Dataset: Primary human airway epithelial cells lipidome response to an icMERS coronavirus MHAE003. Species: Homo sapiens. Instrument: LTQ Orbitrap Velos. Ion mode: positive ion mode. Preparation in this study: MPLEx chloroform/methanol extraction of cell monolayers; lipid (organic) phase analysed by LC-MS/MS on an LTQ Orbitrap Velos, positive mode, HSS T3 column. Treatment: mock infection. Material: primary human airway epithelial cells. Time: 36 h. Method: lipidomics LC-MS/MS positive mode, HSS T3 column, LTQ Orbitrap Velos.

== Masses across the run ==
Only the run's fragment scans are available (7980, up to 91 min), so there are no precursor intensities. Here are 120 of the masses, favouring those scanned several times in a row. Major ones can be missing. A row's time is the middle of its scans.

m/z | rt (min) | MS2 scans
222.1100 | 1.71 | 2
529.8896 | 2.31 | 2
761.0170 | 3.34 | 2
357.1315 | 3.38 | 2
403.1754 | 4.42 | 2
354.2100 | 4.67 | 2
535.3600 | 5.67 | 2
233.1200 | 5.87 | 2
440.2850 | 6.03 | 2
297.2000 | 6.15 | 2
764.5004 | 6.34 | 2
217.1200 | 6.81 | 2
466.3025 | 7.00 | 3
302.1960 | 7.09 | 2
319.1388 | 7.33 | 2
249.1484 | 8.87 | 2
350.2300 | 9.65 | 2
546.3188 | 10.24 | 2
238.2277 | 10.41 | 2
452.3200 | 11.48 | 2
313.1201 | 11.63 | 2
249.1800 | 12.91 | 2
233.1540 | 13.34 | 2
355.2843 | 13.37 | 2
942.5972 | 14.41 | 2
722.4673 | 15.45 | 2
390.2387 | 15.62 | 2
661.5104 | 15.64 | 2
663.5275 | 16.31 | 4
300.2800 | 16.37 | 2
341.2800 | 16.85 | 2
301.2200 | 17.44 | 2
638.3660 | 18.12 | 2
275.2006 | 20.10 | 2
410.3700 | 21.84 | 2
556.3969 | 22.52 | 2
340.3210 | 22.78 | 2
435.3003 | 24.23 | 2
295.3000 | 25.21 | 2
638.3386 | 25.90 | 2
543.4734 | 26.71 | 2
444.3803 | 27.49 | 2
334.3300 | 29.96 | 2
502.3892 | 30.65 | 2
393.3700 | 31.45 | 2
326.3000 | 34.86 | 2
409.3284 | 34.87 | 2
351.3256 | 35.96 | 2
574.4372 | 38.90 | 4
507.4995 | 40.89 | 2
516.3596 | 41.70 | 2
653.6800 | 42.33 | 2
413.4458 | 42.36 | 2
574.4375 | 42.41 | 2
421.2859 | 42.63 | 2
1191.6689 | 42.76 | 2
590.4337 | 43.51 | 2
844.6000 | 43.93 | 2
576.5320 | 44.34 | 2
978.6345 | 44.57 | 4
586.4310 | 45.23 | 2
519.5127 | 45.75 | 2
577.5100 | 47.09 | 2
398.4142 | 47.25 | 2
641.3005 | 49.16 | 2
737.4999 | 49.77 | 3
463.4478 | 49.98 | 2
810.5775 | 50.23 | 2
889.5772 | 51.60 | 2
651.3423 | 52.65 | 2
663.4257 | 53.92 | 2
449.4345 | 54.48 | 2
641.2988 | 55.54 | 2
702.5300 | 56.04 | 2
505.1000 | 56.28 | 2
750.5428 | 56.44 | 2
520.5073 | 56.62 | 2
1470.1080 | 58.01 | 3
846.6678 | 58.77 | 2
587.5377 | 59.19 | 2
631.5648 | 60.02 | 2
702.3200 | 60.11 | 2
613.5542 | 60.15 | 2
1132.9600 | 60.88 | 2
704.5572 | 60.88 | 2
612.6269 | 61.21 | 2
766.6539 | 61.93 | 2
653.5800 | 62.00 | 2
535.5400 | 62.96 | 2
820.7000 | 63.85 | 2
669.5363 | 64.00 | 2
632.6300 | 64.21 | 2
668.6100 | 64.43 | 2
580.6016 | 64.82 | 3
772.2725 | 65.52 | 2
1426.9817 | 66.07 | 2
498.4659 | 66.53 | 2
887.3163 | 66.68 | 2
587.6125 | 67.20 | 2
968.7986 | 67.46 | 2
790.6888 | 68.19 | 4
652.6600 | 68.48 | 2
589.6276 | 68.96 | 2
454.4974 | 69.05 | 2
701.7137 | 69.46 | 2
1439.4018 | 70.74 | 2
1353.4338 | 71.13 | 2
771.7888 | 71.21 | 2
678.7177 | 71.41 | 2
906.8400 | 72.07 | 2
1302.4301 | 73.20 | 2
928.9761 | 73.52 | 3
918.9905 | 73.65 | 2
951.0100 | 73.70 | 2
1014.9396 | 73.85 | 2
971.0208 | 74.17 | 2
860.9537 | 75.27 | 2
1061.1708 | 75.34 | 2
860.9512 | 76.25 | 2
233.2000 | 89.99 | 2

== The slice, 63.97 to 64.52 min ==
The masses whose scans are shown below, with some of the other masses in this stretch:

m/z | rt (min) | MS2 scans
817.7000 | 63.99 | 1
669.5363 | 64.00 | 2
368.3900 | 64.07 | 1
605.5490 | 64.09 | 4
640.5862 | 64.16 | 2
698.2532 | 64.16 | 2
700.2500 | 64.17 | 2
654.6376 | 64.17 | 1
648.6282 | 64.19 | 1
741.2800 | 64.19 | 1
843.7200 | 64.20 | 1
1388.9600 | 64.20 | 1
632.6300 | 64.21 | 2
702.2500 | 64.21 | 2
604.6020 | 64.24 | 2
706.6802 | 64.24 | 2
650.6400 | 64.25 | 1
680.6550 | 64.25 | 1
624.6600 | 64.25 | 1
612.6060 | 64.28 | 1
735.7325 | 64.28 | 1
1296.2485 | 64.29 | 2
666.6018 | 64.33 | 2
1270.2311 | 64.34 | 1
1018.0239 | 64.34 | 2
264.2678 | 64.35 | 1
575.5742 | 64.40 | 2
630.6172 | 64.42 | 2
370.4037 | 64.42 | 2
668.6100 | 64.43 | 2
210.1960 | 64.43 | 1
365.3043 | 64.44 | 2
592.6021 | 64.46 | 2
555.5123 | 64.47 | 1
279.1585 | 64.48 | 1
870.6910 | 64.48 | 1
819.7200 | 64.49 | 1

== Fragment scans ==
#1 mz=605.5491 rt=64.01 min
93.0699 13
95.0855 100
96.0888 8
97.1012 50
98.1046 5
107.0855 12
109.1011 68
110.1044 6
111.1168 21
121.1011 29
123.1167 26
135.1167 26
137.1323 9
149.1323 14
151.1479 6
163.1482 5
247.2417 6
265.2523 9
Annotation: C39H73O4+; most likely C39H74O5 as [M+H-H2O]+. No structure assigned. Estimated probability 0.93. Class: Glycerolipids.
Peaks:
- 93.0699: C7H9+
- 95.0855: C7H11+
- 97.1012: C7H13+
- 107.0855: C8H11+
- 109.1011: C8H13+
- 111.1168: C8H15+
- 121.1011: C9H13+
- 123.1167: C9H15+
- 135.1167: C10H15+
- 137.1323: C10H17+
- 149.1323: C11H17+
- 151.1479: C11H19+
- 163.1482: C12H19+
- 247.2417: C18H31+
- 265.2523: C18H33O+

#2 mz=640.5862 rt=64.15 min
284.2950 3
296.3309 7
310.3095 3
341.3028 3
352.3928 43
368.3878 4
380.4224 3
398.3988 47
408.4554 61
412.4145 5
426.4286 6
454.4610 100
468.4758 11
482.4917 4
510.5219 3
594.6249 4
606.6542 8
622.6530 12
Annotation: Composition C39H78NO5+; not identified further. Estimated probability 0.99.
Peaks:
- 296.3309: C20H42N+
- 352.3928: C24H50N+
- 398.3988: C25H52NO2+
- 408.4554: C28H58N+
- 412.4145: C26H54NO2+
- 426.4286: C27H56NO2+
- 454.4610: C29H60NO2+
- 468.4758: C30H62NO2+
- 482.4917: C31H64NO2+

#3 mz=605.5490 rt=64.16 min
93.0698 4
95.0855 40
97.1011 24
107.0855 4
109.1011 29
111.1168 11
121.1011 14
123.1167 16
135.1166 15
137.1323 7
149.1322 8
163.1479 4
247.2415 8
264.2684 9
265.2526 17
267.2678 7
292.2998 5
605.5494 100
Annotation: C39H73O4+; most likely C39H74O5 as [M+H-H2O]+. No structure assigned. Estimated probability 0.94. Class: Glycerolipids.
Peaks:
- 93.0698: C7H9+
- 95.0855: C7H11+
- 97.1011: C7H13+
- 107.0855: C8H11+
- 109.1011: C8H13+
- 111.1168: C8H15+
- 121.1011: C9H13+
- 123.1167: C9H15+
- 135.1166: C10H15+
- 137.1323: C10H17+
- 149.1322: C11H17+
- 163.1479: C12H19+
- 247.2415: C18H31+
- 265.2526: C18H33O+
- 267.2678: C18H35O+
- 605.5494: C39H73O4+ (precursor)

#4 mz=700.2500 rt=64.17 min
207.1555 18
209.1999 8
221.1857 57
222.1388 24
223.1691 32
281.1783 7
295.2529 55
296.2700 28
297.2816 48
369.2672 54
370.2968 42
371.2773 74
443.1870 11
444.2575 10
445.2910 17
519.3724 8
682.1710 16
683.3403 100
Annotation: Reads as siloxane background ion. A better scan would help confirm this. Estimated probability 0.93.

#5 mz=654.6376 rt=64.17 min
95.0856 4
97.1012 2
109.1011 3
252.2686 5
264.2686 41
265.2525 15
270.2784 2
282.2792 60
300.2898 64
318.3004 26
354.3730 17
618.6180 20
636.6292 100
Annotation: Likely the lipid Cer 41:0;O3 (C41H83NO4, [M+H]+). Estimated probability 0.78.
Peaks:
- 95.0856: C7H11+
- 252.2686: C17H34N+
- 264.2686: C18H34N+
- 265.2525: C18H33O+
- 282.2792: C18H36NO+
- 300.2898: C18H38NO2+
- 318.3004: C18H40NO3+
- 354.3730: C23H48NO+
- 618.6180: C41H80NO2+
- 636.6292: C41H82NO3+

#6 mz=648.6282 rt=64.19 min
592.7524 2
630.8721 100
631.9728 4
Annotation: Composition C42H82NO3+; not identified further. A better scan would help confirm this. Some main peaks are unassigned, so the spectrum may be mixed.

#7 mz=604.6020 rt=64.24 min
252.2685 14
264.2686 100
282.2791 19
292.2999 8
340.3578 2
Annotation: [M+H-H2O]+ of Cer 18:1;O2/22:0, C40H79NO3 (rule-based lipid annotation). Double-bond positions are not determined.
Peaks:
- 252.2685: C17H34N+
- 264.2686: C18H34N+
- 282.2791: C18H36NO+
- 292.2999: C20H38N+

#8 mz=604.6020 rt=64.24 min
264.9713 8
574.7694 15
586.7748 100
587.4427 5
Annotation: Composition C40H78NO2+; not identified further. A better scan would help confirm this. Some main peaks are unassigned, so the spectrum may be mixed.

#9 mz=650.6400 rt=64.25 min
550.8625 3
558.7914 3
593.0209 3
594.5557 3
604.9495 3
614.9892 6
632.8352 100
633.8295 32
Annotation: Reads as inorganic or metal-containing ion. Estimated probability 0.65.

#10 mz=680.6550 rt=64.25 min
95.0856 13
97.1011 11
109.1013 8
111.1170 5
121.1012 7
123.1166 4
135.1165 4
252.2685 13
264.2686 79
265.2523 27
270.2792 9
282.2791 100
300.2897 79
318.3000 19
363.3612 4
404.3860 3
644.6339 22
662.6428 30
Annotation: A weak lead: Cer 43:1;O3, C43H85NO4, [M+H]+. Estimated probability 0.52.
Peaks:
- 95.0856: C7H11+
- 97.1011: C7H13+
- 109.1013: C8H13+
- 111.1170: C8H15+
- 121.1012: C9H13+
- 123.1166: C9H15+
- 135.1165: C10H15+
- 252.2685: C17H34N+
- 264.2686: C18H34N+
- 265.2523: C18H33O+
- 270.2792: C17H36NO+
- 282.2791: C18H36NO+
- 300.2897: C18H38NO2+
- 318.3000: C18H40NO3+
- 363.3612: C25H47O+
- 644.6339: C43H82NO2+
- 662.6428: C43H84NO3+

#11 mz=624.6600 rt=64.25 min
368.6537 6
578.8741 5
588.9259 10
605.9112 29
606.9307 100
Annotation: Reads as inorganic or metal-containing ion. Estimated probability 0.65.

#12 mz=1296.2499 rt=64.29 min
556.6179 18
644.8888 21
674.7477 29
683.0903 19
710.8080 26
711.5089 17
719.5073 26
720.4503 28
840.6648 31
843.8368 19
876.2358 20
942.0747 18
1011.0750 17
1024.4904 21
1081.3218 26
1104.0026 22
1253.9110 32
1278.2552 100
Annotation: Ion formula probably C84H163N2O6+. Another ion of the same compound would help confirm this. Some main peaks are unassigned, so the spectrum may be mixed.

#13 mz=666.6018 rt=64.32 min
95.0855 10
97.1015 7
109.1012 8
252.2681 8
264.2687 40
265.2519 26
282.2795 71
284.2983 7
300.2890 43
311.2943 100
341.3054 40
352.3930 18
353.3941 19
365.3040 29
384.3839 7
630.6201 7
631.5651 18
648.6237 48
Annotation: Composition C41H80NO5+; not identified further. Estimated probability 1.00. Class: Glycerolipids.
Peaks:
- 95.0855: C7H11+
- 97.1015: C7H13+
- 109.1012: C8H13+
- 252.2681: C17H34N+
- 264.2687: C18H34N+
- 265.2519: C18H33O+
- 282.2795: C18H36NO+
- 300.2890: C18H38NO2+
- 311.2943: C20H39O2+
- 341.3054: C21H41O3+
- 352.3930: C24H50N+
- 365.3040: C23H41O3+
- 384.3839: C24H50NO2+
- 631.5651: C41H75O4+

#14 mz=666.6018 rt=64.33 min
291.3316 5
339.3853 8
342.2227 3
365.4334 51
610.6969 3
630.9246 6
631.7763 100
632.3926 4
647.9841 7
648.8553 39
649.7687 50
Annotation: Composition C41H80NO5+; not identified further. A better scan would help confirm this. Some main peaks are unassigned, so the spectrum may be mixed.

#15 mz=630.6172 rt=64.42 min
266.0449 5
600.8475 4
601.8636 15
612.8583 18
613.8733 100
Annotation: Composition C42H80NO2+; not identified further. A better scan would help confirm this. Some main peaks are unassigned, so the spectrum may be mixed.

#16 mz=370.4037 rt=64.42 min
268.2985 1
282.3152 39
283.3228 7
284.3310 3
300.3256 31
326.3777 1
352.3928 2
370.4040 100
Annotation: Composition C24H52NO+; not identified further. Estimated probability 0.99. Class: Organonitrogen compounds.
Peaks:
- 282.3152: C19H40N+
- 284.3310: C19H42N+
- 300.3256: C19H42NO+
- 352.3928: C24H50N+
- 370.4040: C24H52NO+ (precursor)

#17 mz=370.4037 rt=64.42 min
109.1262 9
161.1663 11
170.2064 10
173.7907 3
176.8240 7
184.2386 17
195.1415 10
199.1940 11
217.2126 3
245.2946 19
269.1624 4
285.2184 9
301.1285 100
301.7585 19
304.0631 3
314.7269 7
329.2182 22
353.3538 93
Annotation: Composition C24H52NO+; not identified further. A better scan would help confirm this. Some main peaks are unassigned, so the spectrum may be mixed.

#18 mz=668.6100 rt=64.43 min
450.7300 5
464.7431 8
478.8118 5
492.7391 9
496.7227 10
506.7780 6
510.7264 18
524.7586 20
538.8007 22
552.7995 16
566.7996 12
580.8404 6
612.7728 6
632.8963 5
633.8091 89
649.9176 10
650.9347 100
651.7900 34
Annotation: Reads as inorganic or metal-containing ion. Estimated probability 0.65.

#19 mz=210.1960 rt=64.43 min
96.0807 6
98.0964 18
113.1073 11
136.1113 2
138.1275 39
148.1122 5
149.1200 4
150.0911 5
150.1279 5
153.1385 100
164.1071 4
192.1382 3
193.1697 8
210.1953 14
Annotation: C12H24N3+; most likely C12H23N3 as [M+H]+. No structure assigned. Estimated probability 0.85.
Peaks:
- 96.0807: C6H10N+
- 98.0964: C6H12N+
- 113.1073: C6H13N2+
- 138.1275: C9H16N+
- 150.1279: C10H16N+
- 153.1385: C9H17N2+
- 193.1697: C12H21N2+
- 210.1953: C12H24N3+ (precursor)

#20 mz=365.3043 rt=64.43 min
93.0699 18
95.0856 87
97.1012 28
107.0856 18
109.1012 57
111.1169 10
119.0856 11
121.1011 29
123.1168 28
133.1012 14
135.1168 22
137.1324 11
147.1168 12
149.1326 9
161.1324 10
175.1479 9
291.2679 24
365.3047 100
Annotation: A weak lead: MG 20:2, C23H42O4, [M+H-H2O]+. Estimated probability 0.50.
Peaks:
- 93.0699: C7H9+
- 95.0856: C7H11+
- 97.1012: C7H13+
- 107.0856: C8H11+
- 109.1012: C8H13+
- 111.1169: C8H15+
- 119.0856: C9H11+
- 121.1011: C9H13+
- 123.1168: C9H15+
- 133.1012: C10H13+
- 135.1168: C10H15+
- 137.1324: C10H17+
- 147.1168: C11H15+
- 149.1326: C11H17+
- 161.1324: C12H17+
- 175.1479: C13H19+
- 291.2679: C20H35O+
- 365.3047: C23H41O3+ (precursor)

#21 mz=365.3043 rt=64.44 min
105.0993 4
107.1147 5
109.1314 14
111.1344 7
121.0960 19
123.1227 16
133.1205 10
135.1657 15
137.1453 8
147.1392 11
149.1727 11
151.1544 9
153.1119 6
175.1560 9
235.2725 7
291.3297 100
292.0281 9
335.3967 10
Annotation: Composition C23H41O3+; not identified further. A better scan would help confirm this. Some main peaks are unassigned, so the spectrum may be mixed.

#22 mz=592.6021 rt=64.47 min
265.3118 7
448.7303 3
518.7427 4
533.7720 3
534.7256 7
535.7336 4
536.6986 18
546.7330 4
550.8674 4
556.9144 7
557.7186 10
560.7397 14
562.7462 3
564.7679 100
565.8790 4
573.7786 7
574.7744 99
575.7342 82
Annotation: Reads as inorganic or metal-containing ion. Estimated probability 0.65.

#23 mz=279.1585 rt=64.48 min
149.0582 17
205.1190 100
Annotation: Ion formula probably C16H23O4+. Some main peaks are unassigned, so the spectrum may be mixed.

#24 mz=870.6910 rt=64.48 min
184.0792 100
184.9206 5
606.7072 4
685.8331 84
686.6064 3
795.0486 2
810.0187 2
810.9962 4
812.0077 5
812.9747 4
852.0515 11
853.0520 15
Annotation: Ion formula probably C50H97NO8P+. A better scan would help confirm this. Some main peaks are unassigned, so the spectrum may be mixed.

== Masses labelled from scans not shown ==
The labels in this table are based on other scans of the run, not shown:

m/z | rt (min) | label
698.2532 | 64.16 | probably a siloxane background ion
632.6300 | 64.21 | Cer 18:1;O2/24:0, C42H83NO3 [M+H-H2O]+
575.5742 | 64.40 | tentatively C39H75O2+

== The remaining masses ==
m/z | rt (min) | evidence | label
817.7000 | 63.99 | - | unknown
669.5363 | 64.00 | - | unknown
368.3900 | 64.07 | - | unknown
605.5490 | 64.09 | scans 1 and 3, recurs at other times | probably C39H74O5 [M+H-H2O]+ (perhaps background, or a peak's tail)
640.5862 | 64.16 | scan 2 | C39H78NO5+
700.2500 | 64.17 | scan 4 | probably a siloxane background ion
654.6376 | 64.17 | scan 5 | likely Cer 41:0;O3, C41H83NO4 [M+H]+
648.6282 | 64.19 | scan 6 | probably C42H82NO3+ (the spectrum may be mixed)
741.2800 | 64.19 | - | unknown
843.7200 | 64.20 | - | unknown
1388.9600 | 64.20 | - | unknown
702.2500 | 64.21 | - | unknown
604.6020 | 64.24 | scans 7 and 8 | Cer 18:1;O2/22:0, C40H79NO3 [M+H-H2O]+
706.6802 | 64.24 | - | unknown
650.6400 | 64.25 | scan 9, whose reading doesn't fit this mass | unknown
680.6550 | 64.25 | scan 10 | tentatively Cer 43:1;O3, C43H85NO4 [M+H]+
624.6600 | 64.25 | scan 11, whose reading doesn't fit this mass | unknown
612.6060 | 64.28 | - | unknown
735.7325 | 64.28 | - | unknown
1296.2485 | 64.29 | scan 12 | tentatively C84H163N2O6+ (the spectrum may be mixed)
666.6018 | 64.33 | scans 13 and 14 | C41H80NO5+
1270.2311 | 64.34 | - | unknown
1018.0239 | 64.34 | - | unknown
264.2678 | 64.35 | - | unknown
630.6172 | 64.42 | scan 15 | probably C42H80NO2+ (the spectrum may be mixed)
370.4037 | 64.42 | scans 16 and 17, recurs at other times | C24H52NO+ (perhaps background, or a peak's tail)
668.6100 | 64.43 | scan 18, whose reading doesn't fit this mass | unknown
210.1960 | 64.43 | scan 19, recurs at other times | probably C12H23N3 [M+H]+ (perhaps background, or a peak's tail)
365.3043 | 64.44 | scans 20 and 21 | tentatively MG 20:2, C23H42O4 [M+H-H2O]+
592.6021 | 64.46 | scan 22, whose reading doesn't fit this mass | unknown
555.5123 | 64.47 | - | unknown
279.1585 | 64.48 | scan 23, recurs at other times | tentatively C16H23O4+ (the spectrum may be mixed) (perhaps background, or a peak's tail)
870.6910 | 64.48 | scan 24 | tentatively C50H97NO8P+ (the spectrum may be mixed)
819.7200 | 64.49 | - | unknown